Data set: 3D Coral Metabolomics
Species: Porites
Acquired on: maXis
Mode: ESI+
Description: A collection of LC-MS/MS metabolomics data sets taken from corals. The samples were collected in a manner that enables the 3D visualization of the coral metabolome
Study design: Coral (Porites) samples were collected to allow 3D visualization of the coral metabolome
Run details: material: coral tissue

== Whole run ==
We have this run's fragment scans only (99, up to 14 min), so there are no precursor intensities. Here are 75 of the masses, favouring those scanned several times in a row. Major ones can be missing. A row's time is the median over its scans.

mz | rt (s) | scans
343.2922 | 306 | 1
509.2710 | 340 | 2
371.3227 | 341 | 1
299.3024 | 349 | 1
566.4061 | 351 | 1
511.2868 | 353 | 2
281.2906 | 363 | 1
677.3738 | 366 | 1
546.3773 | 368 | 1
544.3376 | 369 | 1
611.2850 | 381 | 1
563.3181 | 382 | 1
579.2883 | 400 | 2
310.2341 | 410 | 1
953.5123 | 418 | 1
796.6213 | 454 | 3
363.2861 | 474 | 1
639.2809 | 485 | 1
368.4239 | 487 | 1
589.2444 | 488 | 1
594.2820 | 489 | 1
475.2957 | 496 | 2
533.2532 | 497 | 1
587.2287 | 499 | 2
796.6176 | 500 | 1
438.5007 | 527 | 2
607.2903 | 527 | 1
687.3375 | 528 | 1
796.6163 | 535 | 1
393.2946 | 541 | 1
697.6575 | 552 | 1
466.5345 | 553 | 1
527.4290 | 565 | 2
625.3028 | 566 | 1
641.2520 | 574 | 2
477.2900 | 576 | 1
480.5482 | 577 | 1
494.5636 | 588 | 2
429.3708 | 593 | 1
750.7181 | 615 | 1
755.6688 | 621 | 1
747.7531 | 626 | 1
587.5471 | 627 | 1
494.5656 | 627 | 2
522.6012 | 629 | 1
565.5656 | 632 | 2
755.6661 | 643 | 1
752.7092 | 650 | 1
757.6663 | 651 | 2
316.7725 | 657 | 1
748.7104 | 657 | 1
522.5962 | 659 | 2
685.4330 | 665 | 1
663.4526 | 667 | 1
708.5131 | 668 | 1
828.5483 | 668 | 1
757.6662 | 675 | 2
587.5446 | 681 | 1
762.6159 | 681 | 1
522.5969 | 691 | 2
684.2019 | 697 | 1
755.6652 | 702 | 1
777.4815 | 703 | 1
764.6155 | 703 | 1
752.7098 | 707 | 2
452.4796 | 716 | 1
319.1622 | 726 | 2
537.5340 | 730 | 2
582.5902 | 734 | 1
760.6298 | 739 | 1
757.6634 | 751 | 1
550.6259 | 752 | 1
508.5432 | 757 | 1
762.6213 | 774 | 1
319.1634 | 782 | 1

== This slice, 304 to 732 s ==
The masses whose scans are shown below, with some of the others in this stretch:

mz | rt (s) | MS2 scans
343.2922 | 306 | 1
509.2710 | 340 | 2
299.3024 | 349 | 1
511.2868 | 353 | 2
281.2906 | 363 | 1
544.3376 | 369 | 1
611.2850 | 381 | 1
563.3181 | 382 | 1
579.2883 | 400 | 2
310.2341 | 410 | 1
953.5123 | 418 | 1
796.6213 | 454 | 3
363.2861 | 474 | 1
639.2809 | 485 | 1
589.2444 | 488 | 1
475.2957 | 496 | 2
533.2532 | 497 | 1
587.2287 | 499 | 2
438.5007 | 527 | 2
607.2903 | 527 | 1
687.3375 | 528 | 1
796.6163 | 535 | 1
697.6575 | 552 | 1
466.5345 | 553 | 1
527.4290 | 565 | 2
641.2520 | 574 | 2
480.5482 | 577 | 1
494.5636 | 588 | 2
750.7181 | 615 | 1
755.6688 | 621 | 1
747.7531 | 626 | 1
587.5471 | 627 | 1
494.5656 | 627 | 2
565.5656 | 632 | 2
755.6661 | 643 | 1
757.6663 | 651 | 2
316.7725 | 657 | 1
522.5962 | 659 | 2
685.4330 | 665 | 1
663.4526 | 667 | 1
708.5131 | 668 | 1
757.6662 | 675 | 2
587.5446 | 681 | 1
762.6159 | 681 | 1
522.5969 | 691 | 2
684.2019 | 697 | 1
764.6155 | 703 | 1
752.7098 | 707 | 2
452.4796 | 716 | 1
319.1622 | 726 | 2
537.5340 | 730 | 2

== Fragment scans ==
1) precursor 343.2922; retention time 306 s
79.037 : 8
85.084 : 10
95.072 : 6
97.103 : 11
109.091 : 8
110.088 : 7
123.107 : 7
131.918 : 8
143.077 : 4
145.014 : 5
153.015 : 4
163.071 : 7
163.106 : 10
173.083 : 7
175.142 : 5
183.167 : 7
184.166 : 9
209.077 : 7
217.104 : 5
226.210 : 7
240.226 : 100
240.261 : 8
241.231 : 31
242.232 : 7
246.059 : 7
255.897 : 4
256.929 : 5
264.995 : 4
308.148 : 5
Best ion formula, uncertain: C19H39N2O3+. A better scan would help confirm this. Much of the strong signal is not assigned to this ion.

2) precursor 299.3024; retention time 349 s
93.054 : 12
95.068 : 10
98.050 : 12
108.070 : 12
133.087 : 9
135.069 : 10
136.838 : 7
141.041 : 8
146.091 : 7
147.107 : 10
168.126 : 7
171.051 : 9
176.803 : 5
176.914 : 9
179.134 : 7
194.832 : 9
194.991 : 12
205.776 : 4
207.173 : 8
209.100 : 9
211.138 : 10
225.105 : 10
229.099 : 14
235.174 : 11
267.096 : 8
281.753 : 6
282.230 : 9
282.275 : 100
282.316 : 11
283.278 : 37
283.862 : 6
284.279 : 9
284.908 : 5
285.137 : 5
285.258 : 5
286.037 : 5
Mass differences fit NH3 to 282.275. Small ions: 93.054 C3H9O3+. No formula scored well. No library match.

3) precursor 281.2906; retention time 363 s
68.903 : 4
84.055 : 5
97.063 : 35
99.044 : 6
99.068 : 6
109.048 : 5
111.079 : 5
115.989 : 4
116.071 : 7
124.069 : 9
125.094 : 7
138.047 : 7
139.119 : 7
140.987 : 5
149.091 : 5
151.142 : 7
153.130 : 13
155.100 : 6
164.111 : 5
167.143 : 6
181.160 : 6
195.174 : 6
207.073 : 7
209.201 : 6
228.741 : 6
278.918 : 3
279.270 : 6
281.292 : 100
No formula scored well. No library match.

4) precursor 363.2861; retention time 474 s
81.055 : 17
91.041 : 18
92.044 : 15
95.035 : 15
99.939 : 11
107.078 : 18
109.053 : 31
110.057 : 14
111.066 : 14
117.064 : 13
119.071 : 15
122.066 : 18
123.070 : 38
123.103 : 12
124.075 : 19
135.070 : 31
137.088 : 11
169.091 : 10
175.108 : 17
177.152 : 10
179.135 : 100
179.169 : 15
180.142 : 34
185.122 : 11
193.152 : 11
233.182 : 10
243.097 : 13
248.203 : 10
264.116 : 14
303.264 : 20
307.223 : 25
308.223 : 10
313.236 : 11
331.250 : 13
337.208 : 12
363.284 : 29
Mass differences fit C4H8 to 307.223, C2H4O2 to 303.264. No formula scored well. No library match.

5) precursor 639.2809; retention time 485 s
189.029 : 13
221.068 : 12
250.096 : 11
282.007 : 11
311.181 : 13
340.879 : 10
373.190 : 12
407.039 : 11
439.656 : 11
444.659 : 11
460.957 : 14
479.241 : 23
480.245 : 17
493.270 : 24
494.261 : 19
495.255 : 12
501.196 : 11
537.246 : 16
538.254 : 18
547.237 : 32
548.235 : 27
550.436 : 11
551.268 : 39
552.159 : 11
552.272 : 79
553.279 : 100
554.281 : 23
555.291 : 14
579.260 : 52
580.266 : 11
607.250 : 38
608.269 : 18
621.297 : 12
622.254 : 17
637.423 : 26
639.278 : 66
Best ion formula, uncertain: C36H39N4O7+.
Assigned peaks: 189.029 = C9H5N2O3+; 221.068 = C9H9N4O3+; 480.245 = C34H30N3+; 547.237 = C33H31N4O4+ (C3H8O3 lost); 548.235 = C30H34N3O7+ (C6H5N lost); 551.268 = C33H35N4O4+ (C3H4O3 lost); 553.279 = C33H37N4O4+ (C3H2O3 lost); 579.260 = C34H35N4O5+ (C2H4O2 lost); 622.254 = C36H36N3O7+ (NH3 lost); 639.278 = C36H39N4O7+ (precursor)

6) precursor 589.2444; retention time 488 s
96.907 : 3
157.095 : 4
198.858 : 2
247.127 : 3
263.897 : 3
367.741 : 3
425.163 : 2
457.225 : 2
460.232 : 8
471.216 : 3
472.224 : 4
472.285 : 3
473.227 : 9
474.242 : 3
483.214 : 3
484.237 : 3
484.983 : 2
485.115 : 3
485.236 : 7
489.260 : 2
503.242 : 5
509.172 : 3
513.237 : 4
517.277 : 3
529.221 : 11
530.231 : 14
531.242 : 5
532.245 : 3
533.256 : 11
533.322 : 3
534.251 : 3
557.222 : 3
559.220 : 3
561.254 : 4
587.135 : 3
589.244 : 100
Mass differences fit CH4O to 557.222, C2H4O2 to 529.221, C3H2O3 to 503.242. No formula scored well. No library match.

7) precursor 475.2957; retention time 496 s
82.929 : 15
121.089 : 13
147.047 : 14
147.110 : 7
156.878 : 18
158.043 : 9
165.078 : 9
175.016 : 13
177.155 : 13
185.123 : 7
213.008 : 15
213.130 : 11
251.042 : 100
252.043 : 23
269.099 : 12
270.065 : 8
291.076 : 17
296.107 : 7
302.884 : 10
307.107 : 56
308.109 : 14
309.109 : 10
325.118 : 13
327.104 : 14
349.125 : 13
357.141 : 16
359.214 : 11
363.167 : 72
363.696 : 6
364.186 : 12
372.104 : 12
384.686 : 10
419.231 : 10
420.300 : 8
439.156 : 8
Best ion formula, uncertain: C28H44O4P+. Much of the strong signal is not assigned to this ion.

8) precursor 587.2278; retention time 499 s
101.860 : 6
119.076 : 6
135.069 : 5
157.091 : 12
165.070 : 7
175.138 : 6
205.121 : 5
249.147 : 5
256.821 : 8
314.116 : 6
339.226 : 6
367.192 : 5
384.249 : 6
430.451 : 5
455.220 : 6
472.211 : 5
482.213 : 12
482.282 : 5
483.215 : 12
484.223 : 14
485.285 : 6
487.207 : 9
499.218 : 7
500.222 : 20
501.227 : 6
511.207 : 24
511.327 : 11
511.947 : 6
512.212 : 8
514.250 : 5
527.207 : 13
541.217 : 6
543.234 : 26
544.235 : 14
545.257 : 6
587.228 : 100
Mass differences fit C2H4O2 to 527.207. No formula scored well. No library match.

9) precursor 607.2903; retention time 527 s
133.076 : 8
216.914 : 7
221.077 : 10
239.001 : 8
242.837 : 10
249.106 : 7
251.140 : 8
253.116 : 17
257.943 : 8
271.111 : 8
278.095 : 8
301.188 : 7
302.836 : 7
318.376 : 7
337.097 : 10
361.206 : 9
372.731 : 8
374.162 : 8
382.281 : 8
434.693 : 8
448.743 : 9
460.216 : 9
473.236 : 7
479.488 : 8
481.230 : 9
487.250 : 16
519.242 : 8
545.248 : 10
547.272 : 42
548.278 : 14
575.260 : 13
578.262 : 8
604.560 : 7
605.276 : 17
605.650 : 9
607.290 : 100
Mass differences fit C2H4O2 to 547.272. Small ions: 133.076 C8H9N2+. No formula scored well. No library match.

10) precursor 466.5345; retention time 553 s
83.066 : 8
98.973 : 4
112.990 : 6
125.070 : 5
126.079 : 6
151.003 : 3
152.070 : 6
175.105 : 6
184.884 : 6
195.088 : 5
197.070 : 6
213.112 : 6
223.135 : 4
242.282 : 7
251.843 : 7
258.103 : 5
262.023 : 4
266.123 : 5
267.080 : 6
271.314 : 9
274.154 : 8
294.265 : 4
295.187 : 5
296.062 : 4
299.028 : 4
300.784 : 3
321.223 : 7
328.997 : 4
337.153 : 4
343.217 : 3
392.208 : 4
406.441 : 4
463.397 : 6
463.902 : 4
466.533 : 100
Best ion formula, uncertain: C32H68N+.

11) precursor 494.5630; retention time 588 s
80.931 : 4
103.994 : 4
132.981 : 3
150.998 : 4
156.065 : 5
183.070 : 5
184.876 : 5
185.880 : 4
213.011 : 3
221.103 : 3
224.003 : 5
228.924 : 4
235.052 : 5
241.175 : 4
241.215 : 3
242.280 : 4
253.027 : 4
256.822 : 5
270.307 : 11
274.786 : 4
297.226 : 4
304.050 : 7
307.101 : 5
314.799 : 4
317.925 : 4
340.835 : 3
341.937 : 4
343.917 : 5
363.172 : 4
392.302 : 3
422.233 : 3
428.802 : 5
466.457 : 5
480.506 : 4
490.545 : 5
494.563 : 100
Best ion formula, uncertain: C34H72N+. A better scan would help confirm this.

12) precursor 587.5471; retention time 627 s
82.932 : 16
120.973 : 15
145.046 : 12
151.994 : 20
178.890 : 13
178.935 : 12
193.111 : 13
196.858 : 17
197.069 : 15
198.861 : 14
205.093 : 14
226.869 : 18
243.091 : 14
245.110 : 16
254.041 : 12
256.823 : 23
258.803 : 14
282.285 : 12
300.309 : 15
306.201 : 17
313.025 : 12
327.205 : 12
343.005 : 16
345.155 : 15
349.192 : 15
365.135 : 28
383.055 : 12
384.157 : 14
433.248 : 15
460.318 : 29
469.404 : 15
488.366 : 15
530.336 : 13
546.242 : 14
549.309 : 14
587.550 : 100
Best ion formula, uncertain: C36H72N2NaO2+. This ion alone may not settle the call. Much of the strong signal is not assigned to this ion.

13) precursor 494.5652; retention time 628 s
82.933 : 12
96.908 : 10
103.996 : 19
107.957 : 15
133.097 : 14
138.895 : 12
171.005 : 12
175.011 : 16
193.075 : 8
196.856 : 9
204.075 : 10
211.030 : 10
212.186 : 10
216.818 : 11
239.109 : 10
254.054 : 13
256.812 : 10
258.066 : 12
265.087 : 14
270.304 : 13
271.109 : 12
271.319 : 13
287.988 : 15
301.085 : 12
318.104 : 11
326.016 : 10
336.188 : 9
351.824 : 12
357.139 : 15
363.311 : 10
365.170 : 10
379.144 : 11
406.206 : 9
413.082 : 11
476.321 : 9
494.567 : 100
Best ion formula, uncertain: C34H72N+. A better scan would help confirm this. Much of the strong signal is not assigned to this ion.

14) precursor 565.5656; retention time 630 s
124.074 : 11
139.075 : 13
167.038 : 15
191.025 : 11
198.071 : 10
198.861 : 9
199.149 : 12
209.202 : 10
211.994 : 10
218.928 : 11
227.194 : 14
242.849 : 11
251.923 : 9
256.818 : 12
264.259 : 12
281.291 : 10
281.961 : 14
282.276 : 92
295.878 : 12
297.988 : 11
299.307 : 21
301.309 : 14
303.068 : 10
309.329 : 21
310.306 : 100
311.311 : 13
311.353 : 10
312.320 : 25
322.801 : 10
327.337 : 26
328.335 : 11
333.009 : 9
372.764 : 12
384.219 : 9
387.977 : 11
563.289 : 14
Best ion formula, uncertain: C36H73N2O2+. Much of the strong signal is not assigned to this ion.

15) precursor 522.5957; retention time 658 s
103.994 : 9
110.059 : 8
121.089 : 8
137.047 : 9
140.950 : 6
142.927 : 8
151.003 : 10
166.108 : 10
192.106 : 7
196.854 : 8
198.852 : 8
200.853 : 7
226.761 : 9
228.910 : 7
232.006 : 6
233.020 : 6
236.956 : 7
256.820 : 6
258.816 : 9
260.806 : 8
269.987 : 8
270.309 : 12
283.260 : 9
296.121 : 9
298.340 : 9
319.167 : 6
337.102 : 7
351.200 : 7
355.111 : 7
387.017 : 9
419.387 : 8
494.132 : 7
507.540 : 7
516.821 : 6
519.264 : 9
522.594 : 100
Best ion formula, uncertain: C36H76N+. A better scan would help confirm this.

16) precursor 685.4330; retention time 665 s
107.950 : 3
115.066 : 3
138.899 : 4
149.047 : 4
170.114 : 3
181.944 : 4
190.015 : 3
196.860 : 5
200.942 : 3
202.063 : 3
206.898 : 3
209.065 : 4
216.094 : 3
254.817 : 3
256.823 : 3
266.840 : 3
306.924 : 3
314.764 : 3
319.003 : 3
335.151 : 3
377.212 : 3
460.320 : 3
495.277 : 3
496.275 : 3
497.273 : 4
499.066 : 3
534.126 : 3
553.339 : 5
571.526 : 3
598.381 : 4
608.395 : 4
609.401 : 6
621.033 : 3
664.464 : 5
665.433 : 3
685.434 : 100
Best ion formula, uncertain: C42H63NaO4P+. This ion alone may not settle the call.

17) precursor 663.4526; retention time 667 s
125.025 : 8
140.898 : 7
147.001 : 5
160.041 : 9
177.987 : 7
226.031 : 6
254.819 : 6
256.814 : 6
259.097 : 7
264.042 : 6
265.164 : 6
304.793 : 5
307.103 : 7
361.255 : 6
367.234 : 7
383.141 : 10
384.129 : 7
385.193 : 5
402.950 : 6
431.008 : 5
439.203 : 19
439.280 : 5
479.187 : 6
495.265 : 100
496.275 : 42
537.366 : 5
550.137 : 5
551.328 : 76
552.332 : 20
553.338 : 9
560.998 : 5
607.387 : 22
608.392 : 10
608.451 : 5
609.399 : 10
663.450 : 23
Level 3: C42H63O4P | [M+H]+ | Tris(2,4-di-tert-butylphenyl)phosphate or isomer | CC(C)(C)c1ccc(OP(=O)(Oc2ccc(C(C)(C)C)cc2C(C)(C)C)Oc2ccc(C(C)(C)C)cc2C(C)(C)C)c(C(C)(C)C)c1.
Assigned peaks: 383.141 = C22H24O4P+; 439.203 = C26H32O4P+; 495.265 = C30H40O4P+ (C12H24 lost); 551.328 = C34H48O4P+ (C8H16 lost); 607.387 = C38H56O4P+ (C4H8 lost); 663.450 = C42H64O4P+ (precursor)

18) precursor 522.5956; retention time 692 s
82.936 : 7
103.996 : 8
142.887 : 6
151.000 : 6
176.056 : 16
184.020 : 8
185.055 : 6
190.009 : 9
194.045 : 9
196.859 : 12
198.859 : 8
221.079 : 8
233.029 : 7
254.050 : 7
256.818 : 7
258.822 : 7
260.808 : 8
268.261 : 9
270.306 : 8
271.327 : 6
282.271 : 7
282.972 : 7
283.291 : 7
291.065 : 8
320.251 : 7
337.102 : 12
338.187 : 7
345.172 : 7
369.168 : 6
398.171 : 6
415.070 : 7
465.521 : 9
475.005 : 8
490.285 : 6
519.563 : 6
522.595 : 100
Best ion formula, uncertain: C36H76N+.

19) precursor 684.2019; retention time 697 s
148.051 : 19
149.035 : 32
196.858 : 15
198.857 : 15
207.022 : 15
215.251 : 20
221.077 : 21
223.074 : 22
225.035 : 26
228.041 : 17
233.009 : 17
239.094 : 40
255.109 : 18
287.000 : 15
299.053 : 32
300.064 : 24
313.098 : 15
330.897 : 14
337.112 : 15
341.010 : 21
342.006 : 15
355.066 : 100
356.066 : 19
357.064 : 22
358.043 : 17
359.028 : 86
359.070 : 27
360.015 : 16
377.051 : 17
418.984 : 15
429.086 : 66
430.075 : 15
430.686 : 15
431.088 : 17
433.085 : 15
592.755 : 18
Reads as siloxane background ion. A better scan would help confirm this.

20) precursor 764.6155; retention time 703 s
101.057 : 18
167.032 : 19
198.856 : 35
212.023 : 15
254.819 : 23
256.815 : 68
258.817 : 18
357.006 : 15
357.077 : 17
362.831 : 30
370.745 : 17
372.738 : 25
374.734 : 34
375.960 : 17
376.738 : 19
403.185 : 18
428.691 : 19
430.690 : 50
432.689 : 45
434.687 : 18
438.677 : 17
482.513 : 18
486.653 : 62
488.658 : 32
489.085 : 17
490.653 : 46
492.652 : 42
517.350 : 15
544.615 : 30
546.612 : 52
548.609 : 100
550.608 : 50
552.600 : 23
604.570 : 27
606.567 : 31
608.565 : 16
Best ion formula, uncertain: C42H87NO8P+. Much of the strong signal is not assigned to this ion.

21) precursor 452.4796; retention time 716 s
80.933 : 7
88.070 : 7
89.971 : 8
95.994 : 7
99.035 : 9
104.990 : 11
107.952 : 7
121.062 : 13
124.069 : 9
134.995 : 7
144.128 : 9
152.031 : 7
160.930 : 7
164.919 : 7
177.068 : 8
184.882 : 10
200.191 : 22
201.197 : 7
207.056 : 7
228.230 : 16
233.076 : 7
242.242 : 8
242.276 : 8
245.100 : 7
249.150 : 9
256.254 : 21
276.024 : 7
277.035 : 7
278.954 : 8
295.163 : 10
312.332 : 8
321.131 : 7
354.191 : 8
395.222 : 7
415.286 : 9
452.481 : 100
Best ion formula, uncertain: C30H62NO+. A better scan would help confirm this.

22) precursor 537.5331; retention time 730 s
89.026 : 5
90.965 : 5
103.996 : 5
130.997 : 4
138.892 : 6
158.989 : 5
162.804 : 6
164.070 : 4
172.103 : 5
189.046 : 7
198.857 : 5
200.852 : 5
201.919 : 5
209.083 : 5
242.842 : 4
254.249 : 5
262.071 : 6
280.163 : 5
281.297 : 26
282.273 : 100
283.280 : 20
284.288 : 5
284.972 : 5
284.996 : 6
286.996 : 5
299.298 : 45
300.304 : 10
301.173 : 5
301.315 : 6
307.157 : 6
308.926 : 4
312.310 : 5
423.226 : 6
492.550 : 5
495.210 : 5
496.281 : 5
Best ion formula, uncertain: C34H69N2O2+. Much of the strong signal is not assigned to this ion.

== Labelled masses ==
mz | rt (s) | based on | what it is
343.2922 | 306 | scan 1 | tentatively C19H39N2O3+ (the spectrum may be mixed)
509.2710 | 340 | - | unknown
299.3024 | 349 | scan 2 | unknown
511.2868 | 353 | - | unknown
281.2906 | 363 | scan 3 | unknown
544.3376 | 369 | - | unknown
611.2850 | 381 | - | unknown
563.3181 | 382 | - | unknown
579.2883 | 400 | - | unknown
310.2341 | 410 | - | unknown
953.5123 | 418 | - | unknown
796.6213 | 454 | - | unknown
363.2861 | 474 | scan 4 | unknown
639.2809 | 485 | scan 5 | tentatively C36H39N4O7+
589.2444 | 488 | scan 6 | unknown
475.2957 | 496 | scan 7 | tentatively C28H44O4P+ (the spectrum may be mixed)
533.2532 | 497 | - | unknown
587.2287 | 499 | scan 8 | unknown
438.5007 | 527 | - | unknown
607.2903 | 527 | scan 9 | unknown
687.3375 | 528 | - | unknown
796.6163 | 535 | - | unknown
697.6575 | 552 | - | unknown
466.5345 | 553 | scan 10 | tentatively C32H68N+
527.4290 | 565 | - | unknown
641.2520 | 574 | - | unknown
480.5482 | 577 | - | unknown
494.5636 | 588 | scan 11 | tentatively C34H72N+
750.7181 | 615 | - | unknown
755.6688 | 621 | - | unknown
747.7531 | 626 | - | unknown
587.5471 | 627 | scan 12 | tentatively C36H72N2NaO2+ (the spectrum may be mixed)
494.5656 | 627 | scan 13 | tentatively C34H72N+ (the spectrum may be mixed)
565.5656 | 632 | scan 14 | tentatively C36H73N2O2+ (the spectrum may be mixed)
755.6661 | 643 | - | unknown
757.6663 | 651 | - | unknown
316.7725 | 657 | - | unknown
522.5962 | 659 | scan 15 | tentatively C36H76N+
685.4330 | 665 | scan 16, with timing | probably [M+Na]+ of the molecule that gives 663.4526 (tentatively Tris(2,4-di-tert-butylphenyl)phosphate or an isomer), usually a lab contaminant
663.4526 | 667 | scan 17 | tentatively Tris(2,4-di-tert-butylphenyl)phosphate or an isomer, C42H63O4P [M+H]+, usually a lab contaminant
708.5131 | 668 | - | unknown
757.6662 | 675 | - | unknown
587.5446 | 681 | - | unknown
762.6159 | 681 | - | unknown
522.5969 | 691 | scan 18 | tentatively C36H76N+
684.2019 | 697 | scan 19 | probably a siloxane background ion
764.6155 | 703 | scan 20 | tentatively C42H87NO8P+ (the spectrum may be mixed)
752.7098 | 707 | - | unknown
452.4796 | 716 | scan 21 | tentatively C30H62NO+
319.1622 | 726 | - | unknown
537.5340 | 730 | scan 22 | tentatively C34H69N2O2+ (the spectrum may be mixed)

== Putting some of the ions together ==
- At 667 s, 2 masses probably come from one molecule, tentatively Tris(2,4-di-tert-butylphenyl)phosphate or an isomer (C42H63O4P), usually a lab contaminant: 663.4526 [M+H]+ and 685.4330 [M+Na]+.